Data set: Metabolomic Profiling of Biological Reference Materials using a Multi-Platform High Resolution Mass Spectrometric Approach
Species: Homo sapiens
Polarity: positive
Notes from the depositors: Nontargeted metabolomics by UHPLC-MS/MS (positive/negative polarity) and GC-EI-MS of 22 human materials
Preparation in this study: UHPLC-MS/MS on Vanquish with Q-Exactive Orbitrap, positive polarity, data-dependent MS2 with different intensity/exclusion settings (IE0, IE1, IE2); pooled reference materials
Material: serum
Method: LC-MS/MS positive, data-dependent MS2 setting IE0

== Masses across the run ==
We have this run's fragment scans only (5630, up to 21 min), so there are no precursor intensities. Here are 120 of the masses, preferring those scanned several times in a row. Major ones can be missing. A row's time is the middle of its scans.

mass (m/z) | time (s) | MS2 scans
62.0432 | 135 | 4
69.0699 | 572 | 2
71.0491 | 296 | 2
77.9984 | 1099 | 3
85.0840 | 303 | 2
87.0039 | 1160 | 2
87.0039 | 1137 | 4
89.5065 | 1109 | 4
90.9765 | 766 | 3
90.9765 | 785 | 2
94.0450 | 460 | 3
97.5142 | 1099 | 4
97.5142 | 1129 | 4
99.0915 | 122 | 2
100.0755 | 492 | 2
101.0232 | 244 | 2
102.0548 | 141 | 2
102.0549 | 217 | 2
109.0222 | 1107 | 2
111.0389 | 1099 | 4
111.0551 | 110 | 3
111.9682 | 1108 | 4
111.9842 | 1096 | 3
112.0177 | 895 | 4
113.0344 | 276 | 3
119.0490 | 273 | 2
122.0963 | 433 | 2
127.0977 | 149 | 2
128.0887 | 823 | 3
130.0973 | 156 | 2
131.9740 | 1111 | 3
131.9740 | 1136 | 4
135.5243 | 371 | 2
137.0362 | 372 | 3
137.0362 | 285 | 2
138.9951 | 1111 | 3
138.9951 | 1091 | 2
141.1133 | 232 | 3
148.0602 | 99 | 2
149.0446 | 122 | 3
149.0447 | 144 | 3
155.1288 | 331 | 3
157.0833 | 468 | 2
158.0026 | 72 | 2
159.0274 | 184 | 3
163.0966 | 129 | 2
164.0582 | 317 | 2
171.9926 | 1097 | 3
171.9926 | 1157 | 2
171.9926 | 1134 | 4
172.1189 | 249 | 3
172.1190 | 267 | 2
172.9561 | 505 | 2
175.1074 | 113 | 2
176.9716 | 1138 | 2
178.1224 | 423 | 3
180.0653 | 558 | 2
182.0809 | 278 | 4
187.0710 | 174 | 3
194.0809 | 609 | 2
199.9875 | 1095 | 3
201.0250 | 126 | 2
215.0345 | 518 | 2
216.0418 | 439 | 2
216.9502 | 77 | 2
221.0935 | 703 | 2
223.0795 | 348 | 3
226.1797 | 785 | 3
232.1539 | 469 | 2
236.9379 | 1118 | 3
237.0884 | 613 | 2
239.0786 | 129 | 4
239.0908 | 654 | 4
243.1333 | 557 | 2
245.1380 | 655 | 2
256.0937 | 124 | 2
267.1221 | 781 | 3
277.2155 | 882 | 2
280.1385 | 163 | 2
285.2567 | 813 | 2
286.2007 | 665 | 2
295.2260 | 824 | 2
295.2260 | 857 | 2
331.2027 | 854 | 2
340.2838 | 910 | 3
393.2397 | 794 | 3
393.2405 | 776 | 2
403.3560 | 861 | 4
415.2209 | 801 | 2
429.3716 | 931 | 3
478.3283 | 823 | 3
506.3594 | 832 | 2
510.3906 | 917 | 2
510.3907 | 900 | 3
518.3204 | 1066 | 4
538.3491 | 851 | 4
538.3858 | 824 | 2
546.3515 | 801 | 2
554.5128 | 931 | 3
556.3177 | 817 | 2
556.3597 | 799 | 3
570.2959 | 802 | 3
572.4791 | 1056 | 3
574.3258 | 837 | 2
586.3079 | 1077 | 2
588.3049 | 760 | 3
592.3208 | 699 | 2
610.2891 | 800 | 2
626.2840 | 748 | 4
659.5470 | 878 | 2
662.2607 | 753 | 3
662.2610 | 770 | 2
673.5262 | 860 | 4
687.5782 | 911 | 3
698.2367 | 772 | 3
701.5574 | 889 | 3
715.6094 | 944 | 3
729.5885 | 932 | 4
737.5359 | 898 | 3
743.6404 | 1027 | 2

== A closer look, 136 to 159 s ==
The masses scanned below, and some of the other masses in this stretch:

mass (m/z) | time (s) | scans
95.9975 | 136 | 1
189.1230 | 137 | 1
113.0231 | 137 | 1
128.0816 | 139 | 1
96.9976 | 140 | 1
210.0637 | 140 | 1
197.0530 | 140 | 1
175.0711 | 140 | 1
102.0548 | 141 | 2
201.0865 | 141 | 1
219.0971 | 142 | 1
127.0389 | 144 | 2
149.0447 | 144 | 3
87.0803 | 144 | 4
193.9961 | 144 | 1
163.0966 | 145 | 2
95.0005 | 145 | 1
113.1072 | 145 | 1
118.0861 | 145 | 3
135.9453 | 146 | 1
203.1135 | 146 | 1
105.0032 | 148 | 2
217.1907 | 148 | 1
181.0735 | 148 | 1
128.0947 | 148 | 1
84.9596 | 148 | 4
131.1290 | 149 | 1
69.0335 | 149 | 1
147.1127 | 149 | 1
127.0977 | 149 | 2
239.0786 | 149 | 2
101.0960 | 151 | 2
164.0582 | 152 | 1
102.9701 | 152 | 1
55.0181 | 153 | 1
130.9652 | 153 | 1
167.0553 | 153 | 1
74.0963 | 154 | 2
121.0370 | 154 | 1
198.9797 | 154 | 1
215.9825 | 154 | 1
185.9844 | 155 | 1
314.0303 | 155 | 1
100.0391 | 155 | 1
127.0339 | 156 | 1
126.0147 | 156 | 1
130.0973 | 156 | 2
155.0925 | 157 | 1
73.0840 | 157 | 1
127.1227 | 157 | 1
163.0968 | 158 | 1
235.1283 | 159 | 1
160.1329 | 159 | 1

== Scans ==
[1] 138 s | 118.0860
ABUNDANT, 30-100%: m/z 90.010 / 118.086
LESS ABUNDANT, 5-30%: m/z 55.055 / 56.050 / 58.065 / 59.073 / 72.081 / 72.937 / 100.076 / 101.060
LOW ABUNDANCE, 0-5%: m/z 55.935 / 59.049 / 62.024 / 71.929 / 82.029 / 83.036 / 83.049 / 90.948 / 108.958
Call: Composition C5H12NO2+; not identified further.
Annotated peaks: 55.055: C4H7+ loss of CH5NO2; 56.050: C3H6N+ loss of C2H6O2; 58.065: C3H8N+ loss of C2H4O2; 59.049: C3H7O+ loss of C2H5NO; 62.024: CH4NO2+ loss of C4H8; 72.081: C4H10N+ loss of CH2O2; 83.049: C5H7O+ loss of H2O + NH3; 100.076: C5H10NO+ loss of H2O; 101.060: C5H9O2+ loss of NH3; 118.086: C5H12NO2+ (precursor)

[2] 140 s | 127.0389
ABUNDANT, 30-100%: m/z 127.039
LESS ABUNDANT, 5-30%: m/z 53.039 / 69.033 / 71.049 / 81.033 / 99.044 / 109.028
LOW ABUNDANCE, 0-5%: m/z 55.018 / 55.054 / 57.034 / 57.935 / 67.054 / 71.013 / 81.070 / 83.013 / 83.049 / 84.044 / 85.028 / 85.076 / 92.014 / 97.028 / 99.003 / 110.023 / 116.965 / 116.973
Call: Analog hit: Monomethyl glutaric acid | COC(=O)CCCC(=O)O | [M+H-H2O]+ | delta -2.0157 | -H2. That gives C6H7O3+. The scaffold is a hypothesis.
Annotated peaks: 53.039: C4H5+ loss of C2H2O3; 55.018: C3H3O+ loss of C3H4O2; 55.054: C4H7+ loss of C2O3; 57.034: C3H5O+ loss of C3H2O2; 69.033: C4H5O+ loss of C2H2O2; 71.013: C3H3O2+ loss of C3H4O; 71.049: C4H7O+ loss of C2O2; 81.033: C5H5O+ loss of CH2O2; 83.013: C4H3O2+ loss of C2H4O; 83.049: C5H7O+ loss of CO2; 85.028: C4H5O2+ loss of C2H2O; 97.028: C5H5O2+ loss of CH2O; 99.044: C5H7O2+ loss of CO; 109.028: C6H5O2+ loss of H2O; 127.039: C6H7O3+ (precursor)

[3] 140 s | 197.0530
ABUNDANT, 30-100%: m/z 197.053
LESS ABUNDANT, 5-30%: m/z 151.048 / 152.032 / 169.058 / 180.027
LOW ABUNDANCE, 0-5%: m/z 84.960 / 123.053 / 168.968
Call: Likely formula C6H10N2O4 ([M+Na]+, ion C6H10N2NaO4+). Likely class: Carboxylic acids and derivatives.
Annotated peaks: 123.053: C4H8N2NaO+ loss of C2H2O3; 151.048: C5H8N2NaO2+ loss of CH2O2; 152.032: C5H7NNaO3+ loss of CH3NO; 169.058: C5H10N2NaO3+ loss of CO; 180.027: C6H7NNaO4+ loss of NH3; 197.053: C6H10N2NaO4+ (precursor)
Possible structures for C6H10N2O4 [M+Na]+ (probability): 5-amino-2-formamido-5-oxopentanoic acid, NC(=O)CCC(NC=O)C(=O)O (in silico), p=0.20; 4,4-diformamidobutanoic acid, O=CNC(CCC(=O)O)NC=O, p=0.04; other, p=0.76

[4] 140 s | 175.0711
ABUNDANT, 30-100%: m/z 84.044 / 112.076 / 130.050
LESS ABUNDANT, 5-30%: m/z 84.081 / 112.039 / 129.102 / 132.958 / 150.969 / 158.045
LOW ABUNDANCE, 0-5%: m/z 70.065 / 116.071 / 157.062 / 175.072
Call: Appears at about the same time as scan 3, and the two masses fit one molecule, C6H10N2O4, as [M+Na]+ there and [M+H]+ here. The ion is then C6H11N2O4+.
Annotated peaks: 70.065: C4H8N+ loss of C2H3NO4; 84.044: C4H6NO+ loss of C2H5NO3; 84.081: C5H10N+ loss of CHNO4; 112.039: C5H6NO2+ loss of CH5NO2; 116.071: C5H10NO2+ loss of CHNO2; 130.050: C5H8NO3+ loss of CH3NO; 158.045: C6H8NO4+ loss of NH3; 175.072: C6H11N2O4+ (precursor)
Possible structures for C6H10N2O4 [M+H]+ (probability): 2-amino-5-formamido-5-oxopentanoic acid, NC(CCC(=O)NC=O)C(=O)O, p=0.04; Formylisoglutamine, NC(=O)C(CCC(=O)O)NC=O, p=0.04; 5-amino-2-formamido-5-oxopentanoic acid, NC(=O)CCC(NC=O)C(=O)O (in silico), p=0.04; other, p=0.88

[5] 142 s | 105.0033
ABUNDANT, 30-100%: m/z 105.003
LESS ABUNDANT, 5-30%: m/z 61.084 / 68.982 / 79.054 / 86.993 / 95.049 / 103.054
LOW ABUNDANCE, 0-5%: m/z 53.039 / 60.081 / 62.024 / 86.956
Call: Neutral losses: H2O to 86.993, 2 H2O to 68.982.

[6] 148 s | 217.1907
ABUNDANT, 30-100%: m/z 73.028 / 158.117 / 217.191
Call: Composition C11H25N2O2+; not identified further.
Annotated peaks: 73.028: C3H5O2+ loss of C8H20N2; 158.117: C8H16NO2+ loss of C3H9N; 217.191: C11H25N2O2+ (precursor)
Possible structures for C11H25N2O2 [M]+ (probability): CCC(C)C(N)C(=O)OCC[N+](C)(C)C (in silico), p=0.07; CC(C)CC(N)C(=O)OCC[N+](C)(C)C (in silico), p=0.06; other, p=0.87

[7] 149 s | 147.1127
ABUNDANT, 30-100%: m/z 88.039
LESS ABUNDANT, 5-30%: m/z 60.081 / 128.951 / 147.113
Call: Composition C6H15N2O2+; not identified further.
Annotated peaks: 60.081: C3H10N+ loss of C3H5NO2; 88.039: C3H6NO2+ loss of C3H9N; 147.113: C6H15N2O2+ (precursor)
Possible structures (probability): Carbamylcholine, C[N+](C)(C)CCOC(N)=O as [M]+, p=0.43; [(2S)-2-amino-2-carboxyethyl]-trimethylazanium, C[N+](C)(C)CC(N)C(=O)O as [M]+, p=0.32; Mildronate, C[N+](C)(C)NCCC(=O)[O-] as [M+H]+, p=0.05; other, p=0.20

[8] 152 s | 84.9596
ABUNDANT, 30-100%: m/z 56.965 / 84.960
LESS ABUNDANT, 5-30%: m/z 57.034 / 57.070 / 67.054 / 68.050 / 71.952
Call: Neutral losses: CO to 56.965.

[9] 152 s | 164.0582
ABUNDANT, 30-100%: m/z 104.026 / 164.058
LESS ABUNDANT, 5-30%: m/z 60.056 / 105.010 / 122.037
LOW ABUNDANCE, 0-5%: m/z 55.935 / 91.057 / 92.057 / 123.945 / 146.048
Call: Tentative formulas, best first: C5H11ClN3O+ 0.13.

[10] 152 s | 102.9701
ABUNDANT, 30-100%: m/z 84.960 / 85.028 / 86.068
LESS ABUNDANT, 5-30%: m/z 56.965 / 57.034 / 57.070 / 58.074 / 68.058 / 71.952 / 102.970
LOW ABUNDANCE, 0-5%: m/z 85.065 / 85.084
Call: Likely inorganic or metal-containing ion. This scan alone may not settle the call.

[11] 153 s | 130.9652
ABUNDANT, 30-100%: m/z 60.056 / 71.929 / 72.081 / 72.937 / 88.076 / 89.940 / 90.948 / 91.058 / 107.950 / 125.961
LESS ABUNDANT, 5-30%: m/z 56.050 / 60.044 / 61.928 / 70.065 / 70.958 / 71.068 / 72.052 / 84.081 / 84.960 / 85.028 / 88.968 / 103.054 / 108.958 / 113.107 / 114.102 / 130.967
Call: Neutral losses: CH2O2 to 84.960.

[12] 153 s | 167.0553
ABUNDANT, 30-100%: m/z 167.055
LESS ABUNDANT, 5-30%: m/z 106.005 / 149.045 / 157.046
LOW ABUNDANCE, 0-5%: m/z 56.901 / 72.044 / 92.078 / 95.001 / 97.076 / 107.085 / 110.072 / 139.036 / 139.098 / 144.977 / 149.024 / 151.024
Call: Likely siloxane background ion.

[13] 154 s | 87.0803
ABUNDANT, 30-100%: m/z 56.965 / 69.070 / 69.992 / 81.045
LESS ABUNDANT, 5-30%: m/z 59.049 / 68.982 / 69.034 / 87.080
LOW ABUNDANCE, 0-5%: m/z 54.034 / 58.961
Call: Likely formula C5H10O ([M+H]+, ion C5H11O+). Some main peaks are unassigned, so the spectrum may be mixed.

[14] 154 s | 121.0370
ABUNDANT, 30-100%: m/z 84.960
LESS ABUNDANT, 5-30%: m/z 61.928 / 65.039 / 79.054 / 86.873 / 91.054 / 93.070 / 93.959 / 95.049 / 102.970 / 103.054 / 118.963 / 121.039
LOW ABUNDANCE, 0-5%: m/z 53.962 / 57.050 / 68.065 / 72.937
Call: Composition C4H6N2NaO+; not identified further. Another ion of the same compound would help confirm this. Some main peaks are unassigned, so the spectrum may be mixed.

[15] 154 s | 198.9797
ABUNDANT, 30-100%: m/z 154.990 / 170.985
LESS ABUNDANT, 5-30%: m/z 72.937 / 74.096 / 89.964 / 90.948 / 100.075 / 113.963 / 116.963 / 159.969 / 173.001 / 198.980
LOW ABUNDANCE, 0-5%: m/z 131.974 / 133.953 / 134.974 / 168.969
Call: Likely inorganic or metal-containing ion.

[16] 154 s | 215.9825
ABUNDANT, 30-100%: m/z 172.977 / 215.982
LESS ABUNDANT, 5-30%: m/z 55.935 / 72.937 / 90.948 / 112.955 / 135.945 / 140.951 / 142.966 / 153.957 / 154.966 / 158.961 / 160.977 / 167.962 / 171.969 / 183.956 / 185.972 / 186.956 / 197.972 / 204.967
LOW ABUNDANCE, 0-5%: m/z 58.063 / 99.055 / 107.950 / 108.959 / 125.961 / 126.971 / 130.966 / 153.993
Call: Likely inorganic or metal-containing ion.

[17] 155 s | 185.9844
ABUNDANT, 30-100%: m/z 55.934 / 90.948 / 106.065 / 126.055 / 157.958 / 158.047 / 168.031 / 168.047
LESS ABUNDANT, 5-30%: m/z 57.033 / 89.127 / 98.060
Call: Unknown.

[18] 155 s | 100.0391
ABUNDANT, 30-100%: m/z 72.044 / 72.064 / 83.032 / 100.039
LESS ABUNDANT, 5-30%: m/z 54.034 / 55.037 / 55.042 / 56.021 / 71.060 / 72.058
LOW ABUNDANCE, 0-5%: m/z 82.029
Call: Likely formula C4H5NO2 ([M+H]+, ion C4H6NO2+).

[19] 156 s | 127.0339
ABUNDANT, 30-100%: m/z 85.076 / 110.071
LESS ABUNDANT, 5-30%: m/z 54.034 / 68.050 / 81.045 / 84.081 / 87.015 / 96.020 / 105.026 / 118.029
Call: Fragments with one fitting formula: 81.045 C4H5N2+, 68.050 C4H6N+, 54.034 C3H4N+.

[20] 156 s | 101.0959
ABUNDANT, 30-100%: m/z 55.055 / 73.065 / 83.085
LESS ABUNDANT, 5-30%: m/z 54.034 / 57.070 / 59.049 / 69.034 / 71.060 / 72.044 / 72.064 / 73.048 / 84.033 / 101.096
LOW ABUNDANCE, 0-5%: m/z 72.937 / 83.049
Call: Likely formula C6H12O ([M+H]+, ion C6H13O+).
Annotated peaks: 55.055: C4H7+ loss of C2H6O; 57.070: C4H9+ loss of C2H4O; 59.049: C3H7O+ loss of C3H6; 73.065: C4H9O+ loss of C2H4; 83.085: C6H11+ loss of H2O; 101.096: C6H13O+ (precursor)

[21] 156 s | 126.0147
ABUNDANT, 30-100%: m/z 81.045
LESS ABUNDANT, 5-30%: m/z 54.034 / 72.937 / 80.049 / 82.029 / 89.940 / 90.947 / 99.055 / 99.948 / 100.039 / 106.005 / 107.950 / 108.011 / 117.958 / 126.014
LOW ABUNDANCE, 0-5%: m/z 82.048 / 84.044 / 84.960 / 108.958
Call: Fragments with one fitting formula: 54.034 C3H4N+.

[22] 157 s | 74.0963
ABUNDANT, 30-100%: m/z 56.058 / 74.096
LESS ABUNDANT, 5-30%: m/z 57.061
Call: Composition C4H12N+; not identified further.

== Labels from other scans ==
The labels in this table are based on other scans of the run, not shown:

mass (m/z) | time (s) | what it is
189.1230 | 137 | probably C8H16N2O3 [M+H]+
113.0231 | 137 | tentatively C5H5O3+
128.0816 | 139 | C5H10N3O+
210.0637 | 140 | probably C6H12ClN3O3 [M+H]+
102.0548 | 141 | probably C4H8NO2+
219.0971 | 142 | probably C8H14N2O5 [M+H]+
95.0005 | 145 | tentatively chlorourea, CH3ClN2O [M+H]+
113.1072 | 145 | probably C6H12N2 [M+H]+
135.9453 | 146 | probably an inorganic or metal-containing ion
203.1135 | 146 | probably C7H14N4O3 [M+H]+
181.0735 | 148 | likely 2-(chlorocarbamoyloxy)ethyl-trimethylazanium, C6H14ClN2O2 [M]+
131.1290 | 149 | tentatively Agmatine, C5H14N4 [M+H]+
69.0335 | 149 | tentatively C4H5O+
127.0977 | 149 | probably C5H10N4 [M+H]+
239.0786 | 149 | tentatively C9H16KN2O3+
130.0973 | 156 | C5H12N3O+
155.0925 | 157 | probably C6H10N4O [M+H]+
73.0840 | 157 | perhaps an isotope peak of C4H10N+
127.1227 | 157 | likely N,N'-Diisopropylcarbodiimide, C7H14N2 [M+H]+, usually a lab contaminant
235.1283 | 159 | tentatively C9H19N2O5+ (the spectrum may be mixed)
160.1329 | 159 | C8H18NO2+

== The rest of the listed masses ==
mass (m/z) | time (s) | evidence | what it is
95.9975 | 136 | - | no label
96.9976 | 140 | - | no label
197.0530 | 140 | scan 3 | probably C6H10N2O4 [M+Na]+
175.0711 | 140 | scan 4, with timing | probably [M+H]+ of the molecule that gives 197.0530 (C6H10N2O4)
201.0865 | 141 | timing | probably [M+H-H2O]+ of the molecule that gives 219.0971 (C8H14N2O5)
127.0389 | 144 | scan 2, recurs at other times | C6H7O3+ (perhaps background, or a peak's tail)
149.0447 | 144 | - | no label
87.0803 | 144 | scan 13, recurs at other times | probably C5H10O [M+H]+ (the spectrum may be mixed) (perhaps background, or a peak's tail)
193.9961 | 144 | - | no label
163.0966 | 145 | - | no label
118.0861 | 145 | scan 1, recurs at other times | C5H12NO2+ (perhaps background, or a peak's tail)
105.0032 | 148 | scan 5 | no label
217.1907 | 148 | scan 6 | C11H25N2O2+
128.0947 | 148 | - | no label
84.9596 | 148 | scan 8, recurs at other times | no label (perhaps background, or a peak's tail)
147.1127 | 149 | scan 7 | C6H15N2O2+
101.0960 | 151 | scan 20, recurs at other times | probably C6H12O [M+H]+ (perhaps background, or a peak's tail)
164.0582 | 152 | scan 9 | no label
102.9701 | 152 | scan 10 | probably an inorganic or metal-containing ion
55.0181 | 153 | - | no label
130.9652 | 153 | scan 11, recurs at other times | no label (perhaps background, or a peak's tail)
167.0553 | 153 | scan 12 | probably a siloxane background ion
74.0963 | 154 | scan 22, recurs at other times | probably C4H12N+ (perhaps background, or a peak's tail)
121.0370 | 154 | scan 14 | probably C4H6N2NaO+ (the spectrum may be mixed)
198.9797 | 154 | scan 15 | probably an inorganic or metal-containing ion
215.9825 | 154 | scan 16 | probably an inorganic or metal-containing ion
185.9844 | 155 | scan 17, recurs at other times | no label (perhaps background, or a peak's tail)
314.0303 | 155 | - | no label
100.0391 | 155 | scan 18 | probably C4H5NO2 [M+H]+
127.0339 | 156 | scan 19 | no label
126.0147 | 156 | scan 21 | no label
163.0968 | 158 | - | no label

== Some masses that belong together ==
- At 140 s, 2 masses probably come from one molecule, C6H10N2O4: 197.0530 [M+Na]+ and 175.0711 [M+H]+.
- At 142 s, 2 masses probably come from one molecule, C8H14N2O5: 219.0971 [M+H]+ and 201.0865 [M+H-H2O]+.